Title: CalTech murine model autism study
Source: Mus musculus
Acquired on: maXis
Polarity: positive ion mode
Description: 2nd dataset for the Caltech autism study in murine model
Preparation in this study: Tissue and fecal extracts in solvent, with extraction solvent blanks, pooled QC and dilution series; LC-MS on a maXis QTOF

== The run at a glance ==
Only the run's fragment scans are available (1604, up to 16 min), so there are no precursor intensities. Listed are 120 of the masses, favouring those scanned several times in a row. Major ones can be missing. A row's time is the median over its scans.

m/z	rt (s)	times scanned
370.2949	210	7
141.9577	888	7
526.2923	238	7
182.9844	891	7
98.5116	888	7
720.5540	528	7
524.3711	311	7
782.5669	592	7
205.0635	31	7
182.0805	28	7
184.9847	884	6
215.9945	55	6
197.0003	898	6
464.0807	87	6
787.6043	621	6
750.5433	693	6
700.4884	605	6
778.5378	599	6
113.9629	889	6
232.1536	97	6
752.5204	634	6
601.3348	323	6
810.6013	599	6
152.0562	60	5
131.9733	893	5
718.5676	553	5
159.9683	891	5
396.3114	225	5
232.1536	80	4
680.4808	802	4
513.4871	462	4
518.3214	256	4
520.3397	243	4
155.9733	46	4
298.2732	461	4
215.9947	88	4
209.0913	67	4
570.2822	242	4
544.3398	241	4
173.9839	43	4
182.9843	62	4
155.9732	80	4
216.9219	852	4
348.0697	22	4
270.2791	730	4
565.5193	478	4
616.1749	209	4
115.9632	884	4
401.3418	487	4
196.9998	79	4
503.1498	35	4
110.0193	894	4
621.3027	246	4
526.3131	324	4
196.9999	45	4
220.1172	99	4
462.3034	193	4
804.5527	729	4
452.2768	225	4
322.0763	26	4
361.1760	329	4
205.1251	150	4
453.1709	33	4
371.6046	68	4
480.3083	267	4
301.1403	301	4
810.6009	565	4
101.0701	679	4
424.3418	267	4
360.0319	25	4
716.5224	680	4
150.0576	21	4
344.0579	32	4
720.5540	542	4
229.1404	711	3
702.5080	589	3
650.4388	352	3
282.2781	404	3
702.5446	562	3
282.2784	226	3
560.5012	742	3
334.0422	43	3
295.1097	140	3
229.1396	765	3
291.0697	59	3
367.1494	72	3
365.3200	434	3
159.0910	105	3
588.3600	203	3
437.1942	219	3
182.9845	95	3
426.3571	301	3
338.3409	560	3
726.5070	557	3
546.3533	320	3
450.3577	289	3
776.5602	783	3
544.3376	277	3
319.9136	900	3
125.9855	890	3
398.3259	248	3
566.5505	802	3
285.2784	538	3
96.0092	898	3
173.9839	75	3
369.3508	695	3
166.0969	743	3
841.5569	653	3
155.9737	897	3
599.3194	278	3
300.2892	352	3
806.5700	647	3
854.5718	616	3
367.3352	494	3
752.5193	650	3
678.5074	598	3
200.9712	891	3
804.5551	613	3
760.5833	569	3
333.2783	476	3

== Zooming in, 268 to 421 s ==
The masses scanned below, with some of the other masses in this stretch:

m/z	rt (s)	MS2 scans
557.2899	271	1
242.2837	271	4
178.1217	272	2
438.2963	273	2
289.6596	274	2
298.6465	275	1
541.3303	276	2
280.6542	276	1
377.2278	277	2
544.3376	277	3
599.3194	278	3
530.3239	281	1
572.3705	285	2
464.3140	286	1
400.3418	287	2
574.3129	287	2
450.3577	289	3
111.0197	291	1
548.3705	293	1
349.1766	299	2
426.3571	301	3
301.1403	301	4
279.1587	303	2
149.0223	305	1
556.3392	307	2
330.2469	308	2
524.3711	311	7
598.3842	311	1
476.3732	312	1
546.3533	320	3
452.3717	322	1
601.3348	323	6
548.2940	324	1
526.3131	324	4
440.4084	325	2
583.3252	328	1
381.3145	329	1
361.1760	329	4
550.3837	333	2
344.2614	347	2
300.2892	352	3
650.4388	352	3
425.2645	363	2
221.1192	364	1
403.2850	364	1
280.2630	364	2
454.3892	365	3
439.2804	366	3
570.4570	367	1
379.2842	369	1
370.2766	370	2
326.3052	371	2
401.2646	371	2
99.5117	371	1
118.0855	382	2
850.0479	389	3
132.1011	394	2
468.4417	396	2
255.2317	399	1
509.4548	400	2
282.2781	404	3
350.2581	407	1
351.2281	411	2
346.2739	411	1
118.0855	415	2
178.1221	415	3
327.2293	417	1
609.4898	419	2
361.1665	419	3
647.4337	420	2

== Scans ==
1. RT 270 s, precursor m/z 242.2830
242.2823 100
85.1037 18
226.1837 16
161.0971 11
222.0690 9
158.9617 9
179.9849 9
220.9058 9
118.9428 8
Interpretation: Ion formula probably C16H36N+.

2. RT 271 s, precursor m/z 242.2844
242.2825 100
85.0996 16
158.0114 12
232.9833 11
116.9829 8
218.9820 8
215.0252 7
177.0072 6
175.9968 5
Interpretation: Ion formula probably C16H36N+.

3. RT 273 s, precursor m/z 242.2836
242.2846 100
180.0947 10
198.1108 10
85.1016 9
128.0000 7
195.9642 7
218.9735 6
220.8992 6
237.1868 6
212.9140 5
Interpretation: The ion is C16H36N+.

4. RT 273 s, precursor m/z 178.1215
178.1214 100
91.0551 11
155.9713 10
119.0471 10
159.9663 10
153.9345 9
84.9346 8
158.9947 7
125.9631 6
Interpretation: The ion is C11H16NO+. This scan alone may not settle the call.

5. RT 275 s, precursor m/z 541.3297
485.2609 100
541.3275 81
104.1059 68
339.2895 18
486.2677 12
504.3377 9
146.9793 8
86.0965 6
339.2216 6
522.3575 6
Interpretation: Small ions: 104.1059 C5H14NO+, 86.0965 C5H12N+.

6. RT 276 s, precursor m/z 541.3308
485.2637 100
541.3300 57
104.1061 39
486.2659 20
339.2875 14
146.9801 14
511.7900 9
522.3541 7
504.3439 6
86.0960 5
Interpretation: Small ions: 104.1061 C5H14NO+, 86.0960 C5H12N+.

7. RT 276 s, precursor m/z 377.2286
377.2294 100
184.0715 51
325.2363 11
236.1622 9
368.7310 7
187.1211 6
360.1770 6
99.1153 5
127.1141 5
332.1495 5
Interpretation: Unassigned.

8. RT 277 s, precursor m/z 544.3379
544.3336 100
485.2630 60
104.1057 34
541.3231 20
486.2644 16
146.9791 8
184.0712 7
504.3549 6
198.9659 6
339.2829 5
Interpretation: A weak lead: LPC 18:1, C26H52NO7P, [M+Na]+. Confidence 0.69.
Assigned peaks:
m/z 104.1057 C5H14NO+
m/z 485.2630 C23H43NaO7P+ (loss of C3H9N)
m/z 544.3336 C26H52NNaO7P+ precursor

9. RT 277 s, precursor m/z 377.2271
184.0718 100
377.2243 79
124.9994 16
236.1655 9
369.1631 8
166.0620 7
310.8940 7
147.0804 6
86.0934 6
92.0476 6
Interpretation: Unassigned.

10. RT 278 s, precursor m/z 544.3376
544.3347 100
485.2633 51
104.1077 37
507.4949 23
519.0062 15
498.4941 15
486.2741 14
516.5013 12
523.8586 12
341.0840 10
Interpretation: Ion formula probably C26H52NNaO7P+. This scan alone may not settle the call.

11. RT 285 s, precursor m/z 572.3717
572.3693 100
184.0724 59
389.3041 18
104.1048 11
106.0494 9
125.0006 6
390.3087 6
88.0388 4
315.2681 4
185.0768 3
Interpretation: C30H55NO7P+; most likely C30H54NO7P as [M+H]+. No structure assigned. Confidence 0.87. Class: Glycerophospholipids.
Assigned peaks:
m/z 88.0388 C3H6NO2+
m/z 106.0494 C3H8NO3+
m/z 184.0724 C5H15NO4P+
m/z 315.2681 C22H35O+
m/z 389.3041 C25H41O3+
m/z 572.3693 C30H55NO7P+ precursor

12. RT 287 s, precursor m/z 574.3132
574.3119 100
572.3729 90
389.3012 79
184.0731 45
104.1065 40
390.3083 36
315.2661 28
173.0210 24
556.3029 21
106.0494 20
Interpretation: The ion is C28H49NO9P+. Confidence 1.00. Class: Glycerophospholipids.
Assigned peaks:
m/z 104.1065 C5H14NO+
m/z 106.0494 C3H8NO3+
m/z 173.0210 C3H10O6P+
m/z 184.0731 C5H15NO4P+
m/z 315.2661 C22H35O+
m/z 389.3012 C25H41O3+
m/z 556.3029 C28H47NO8P+ (loss of H2O)
m/z 574.3119 C28H49NO9P+ precursor

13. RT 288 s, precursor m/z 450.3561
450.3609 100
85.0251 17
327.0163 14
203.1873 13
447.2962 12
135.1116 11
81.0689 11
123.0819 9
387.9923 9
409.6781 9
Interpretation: Small ions: 135.1116 C5H15N2O2+, 81.0689 C6H9+.

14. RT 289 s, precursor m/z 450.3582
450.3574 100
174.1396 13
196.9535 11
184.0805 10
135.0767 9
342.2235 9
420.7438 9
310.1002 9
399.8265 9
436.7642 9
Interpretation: Ion formula probably C27H48NO4+. This scan alone may not settle the call.

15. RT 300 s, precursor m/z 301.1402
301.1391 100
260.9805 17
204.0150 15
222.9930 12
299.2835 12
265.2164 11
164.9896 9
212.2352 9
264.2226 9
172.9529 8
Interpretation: The ion is C16H22NaO4+. This ion alone may not settle the call.

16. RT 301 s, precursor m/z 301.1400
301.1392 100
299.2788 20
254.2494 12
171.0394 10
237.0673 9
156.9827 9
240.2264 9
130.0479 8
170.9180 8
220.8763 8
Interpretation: The ion is C16H22NaO4+. This ion alone may not settle the call.

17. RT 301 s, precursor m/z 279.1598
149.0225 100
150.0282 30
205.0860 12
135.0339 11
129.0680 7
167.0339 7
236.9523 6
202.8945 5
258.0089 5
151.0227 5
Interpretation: C16H23O4+; most likely C16H22O4 as [M+H]+. No structure assigned. Confidence 0.80.
Chance of each structure for C16H22O4 [M+H]+:
Dibutyl phthalate, CCCCOC(=O)c1ccccc1C(=O)OCCCC (15%)
Diisobutyl phthalate, CC(C)COC(=O)c1ccccc1C(=O)OCC(C)C (6%)
none of these (79%)
Assigned peaks:
m/z 149.0225 C8H5O3+
m/z 167.0339 C8H7O4+
m/z 205.0860 C12H13O3+ (loss of C4H10O)

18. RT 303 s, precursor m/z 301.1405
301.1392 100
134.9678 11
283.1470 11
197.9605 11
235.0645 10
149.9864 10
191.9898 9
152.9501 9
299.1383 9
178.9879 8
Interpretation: Elutes with scan 17, and together they fit one molecule, C16H22O4, as [M+H]+ there and [M+Na]+ here. The ion is then C16H22NaO4+.

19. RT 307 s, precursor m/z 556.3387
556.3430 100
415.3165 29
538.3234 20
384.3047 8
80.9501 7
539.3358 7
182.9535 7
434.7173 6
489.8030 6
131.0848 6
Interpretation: Precursor ion composition C29H51NO7P+; no structure assigned.
Assigned peaks:
m/z 131.0848 C10H11+
m/z 415.3165 C27H43O3+
m/z 539.3358 C29H50NO6P+•
m/z 556.3430 C29H51NO7P+ precursor

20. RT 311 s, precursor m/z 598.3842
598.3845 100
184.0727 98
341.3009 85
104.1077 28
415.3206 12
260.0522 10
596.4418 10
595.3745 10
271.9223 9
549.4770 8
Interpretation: Level 3: LPC 24:5 | C32H56NO7P | [M+H]+.
Assigned peaks:
m/z 184.0727 C5H15NO4P+
m/z 415.3206 C27H43O3+
m/z 598.3845 C32H57NO7P+ precursor

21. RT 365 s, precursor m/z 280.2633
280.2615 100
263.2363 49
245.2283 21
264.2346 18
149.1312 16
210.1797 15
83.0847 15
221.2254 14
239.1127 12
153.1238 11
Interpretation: The ion is C18H34NO+.

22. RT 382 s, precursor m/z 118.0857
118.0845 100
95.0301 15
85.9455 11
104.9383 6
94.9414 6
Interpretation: Ion formula probably C5H12NO2+.

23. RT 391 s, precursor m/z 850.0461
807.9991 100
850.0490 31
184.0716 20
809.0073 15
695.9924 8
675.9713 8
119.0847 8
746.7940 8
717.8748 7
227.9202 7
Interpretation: Precursor loses C3H6 to 807.9991. Small ions: 119.0847 C9H11+.

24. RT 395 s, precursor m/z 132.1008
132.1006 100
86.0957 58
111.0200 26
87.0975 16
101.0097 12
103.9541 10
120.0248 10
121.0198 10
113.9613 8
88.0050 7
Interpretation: Ion formula probably C6H14NO2+. This scan alone may not settle the call.

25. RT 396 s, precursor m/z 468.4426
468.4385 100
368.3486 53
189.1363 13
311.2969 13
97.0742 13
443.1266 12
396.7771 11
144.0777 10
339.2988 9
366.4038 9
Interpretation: Ion formula probably C29H58NO3+. This scan alone may not settle the call.

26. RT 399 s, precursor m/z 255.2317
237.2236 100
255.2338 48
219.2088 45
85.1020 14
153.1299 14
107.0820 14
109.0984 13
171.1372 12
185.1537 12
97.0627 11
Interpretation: The ion is C16H31O2+.

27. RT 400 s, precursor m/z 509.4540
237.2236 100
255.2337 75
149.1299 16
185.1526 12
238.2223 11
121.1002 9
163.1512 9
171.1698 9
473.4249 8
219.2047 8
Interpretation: Ion formula probably C32H61O4+.

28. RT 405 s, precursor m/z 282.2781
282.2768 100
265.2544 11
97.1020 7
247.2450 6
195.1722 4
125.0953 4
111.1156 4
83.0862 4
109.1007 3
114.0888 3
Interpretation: The ion is C18H36NO+.

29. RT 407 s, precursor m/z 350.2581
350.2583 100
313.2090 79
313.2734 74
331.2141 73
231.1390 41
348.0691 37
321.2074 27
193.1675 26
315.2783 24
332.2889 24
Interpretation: Unknown.

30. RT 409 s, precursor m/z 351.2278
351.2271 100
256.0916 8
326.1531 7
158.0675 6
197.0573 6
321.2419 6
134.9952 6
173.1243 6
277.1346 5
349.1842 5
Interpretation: Ion formula probably C22H32NaO2+. This ion alone may not settle the call.

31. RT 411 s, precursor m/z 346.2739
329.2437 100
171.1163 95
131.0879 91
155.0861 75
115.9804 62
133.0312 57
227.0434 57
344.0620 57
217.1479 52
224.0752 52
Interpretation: Ion formula probably C22H36NO2+. Much of the strong signal is not assigned to this ion.

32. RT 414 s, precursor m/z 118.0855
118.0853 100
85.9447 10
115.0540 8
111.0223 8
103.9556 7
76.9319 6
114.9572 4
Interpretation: Ion formula probably C5H12NO2+. This scan alone may not settle the call.

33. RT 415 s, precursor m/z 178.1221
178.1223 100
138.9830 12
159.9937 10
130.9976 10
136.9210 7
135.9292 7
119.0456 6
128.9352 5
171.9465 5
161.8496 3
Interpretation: The ion is C11H16NO+. This scan alone may not settle the call.

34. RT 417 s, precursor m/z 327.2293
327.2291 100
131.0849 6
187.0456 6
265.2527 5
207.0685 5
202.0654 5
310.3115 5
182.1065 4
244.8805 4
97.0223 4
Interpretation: Ion formula probably C20H32NaO2+. This scan alone may not settle the call.

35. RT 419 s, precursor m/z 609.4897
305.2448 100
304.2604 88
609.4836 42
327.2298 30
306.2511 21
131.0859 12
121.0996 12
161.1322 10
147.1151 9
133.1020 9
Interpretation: Small ions: 161.1322 C12H17+, 131.0859 C10H11+.

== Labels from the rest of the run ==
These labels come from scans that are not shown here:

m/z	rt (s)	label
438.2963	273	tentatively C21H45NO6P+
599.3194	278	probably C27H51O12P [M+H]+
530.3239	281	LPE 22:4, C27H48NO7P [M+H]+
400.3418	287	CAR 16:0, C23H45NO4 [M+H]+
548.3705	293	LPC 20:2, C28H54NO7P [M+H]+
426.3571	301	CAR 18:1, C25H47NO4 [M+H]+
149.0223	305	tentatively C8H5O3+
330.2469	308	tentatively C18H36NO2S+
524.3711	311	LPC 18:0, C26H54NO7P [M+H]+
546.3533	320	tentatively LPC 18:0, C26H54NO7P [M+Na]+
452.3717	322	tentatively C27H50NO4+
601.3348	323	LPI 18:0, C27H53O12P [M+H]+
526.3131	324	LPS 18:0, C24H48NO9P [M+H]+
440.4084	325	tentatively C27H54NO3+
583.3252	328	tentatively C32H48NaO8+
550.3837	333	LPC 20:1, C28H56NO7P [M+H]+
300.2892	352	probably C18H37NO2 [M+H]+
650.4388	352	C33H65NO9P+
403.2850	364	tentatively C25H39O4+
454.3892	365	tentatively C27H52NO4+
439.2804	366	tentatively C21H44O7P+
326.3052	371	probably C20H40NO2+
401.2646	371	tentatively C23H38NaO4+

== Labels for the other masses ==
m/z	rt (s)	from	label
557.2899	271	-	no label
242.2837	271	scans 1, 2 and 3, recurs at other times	tentatively C16H36N+ (perhaps background, or a peak's tail)
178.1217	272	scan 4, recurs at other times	probably C11H16NO+ (perhaps background, or a peak's tail)
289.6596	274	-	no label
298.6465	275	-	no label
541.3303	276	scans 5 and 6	no label
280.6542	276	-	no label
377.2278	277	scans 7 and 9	no label
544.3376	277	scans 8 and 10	tentatively LPC 18:1, C26H52NO7P [M+Na]+
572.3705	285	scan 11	probably C30H54NO7P [M+H]+
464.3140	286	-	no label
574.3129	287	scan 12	C28H49NO9P+
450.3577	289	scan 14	tentatively C27H48NO4+
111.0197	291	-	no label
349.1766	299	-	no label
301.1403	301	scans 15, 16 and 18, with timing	probably [M+Na]+ of the molecule that gives 279.1587 (C16H22O4)
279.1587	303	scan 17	probably C16H22O4 [M+H]+
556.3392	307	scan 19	C29H51NO7P+
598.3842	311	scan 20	LPC 24:5, C32H56NO7P [M+H]+
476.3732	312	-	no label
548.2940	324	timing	probably [M+Na]+ of the molecule that gives 526.3131 (LPS 18:0)
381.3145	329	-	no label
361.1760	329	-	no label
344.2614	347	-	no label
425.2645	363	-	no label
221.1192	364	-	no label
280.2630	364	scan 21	probably C18H34NO+
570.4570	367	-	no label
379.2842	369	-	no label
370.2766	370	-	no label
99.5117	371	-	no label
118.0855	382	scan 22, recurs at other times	tentatively C5H12NO2+ (perhaps background, or a peak's tail)
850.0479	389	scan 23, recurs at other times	no label (perhaps background, or a peak's tail)
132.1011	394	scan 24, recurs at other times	tentatively C6H14NO2+ (perhaps background, or a peak's tail)
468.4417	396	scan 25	tentatively C29H58NO3+
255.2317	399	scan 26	probably C16H31O2+
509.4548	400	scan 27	tentatively C32H61O4+
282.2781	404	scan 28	probably C18H36NO+
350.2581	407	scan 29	no label
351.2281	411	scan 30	tentatively C22H32NaO2+
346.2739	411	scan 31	tentatively C22H36NO2+ (the spectrum may be mixed)
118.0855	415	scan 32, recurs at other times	tentatively C5H12NO2+ (perhaps background, or a peak's tail)
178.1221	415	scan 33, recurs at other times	probably C11H16NO+ (perhaps background, or a peak's tail)
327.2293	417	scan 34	tentatively C20H32NaO2+
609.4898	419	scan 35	no label
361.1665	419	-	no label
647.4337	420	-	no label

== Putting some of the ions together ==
- At 303 s, 2 masses probably come from one molecule, C16H22O4: 279.1587 [M+H]+ and 301.1403 [M+Na]+.
- At 324 s, 2 masses probably come from one molecule, LPS 18:0 (C24H48NO9P): 526.3131 [M+H]+ and 548.2940 [M+Na]+.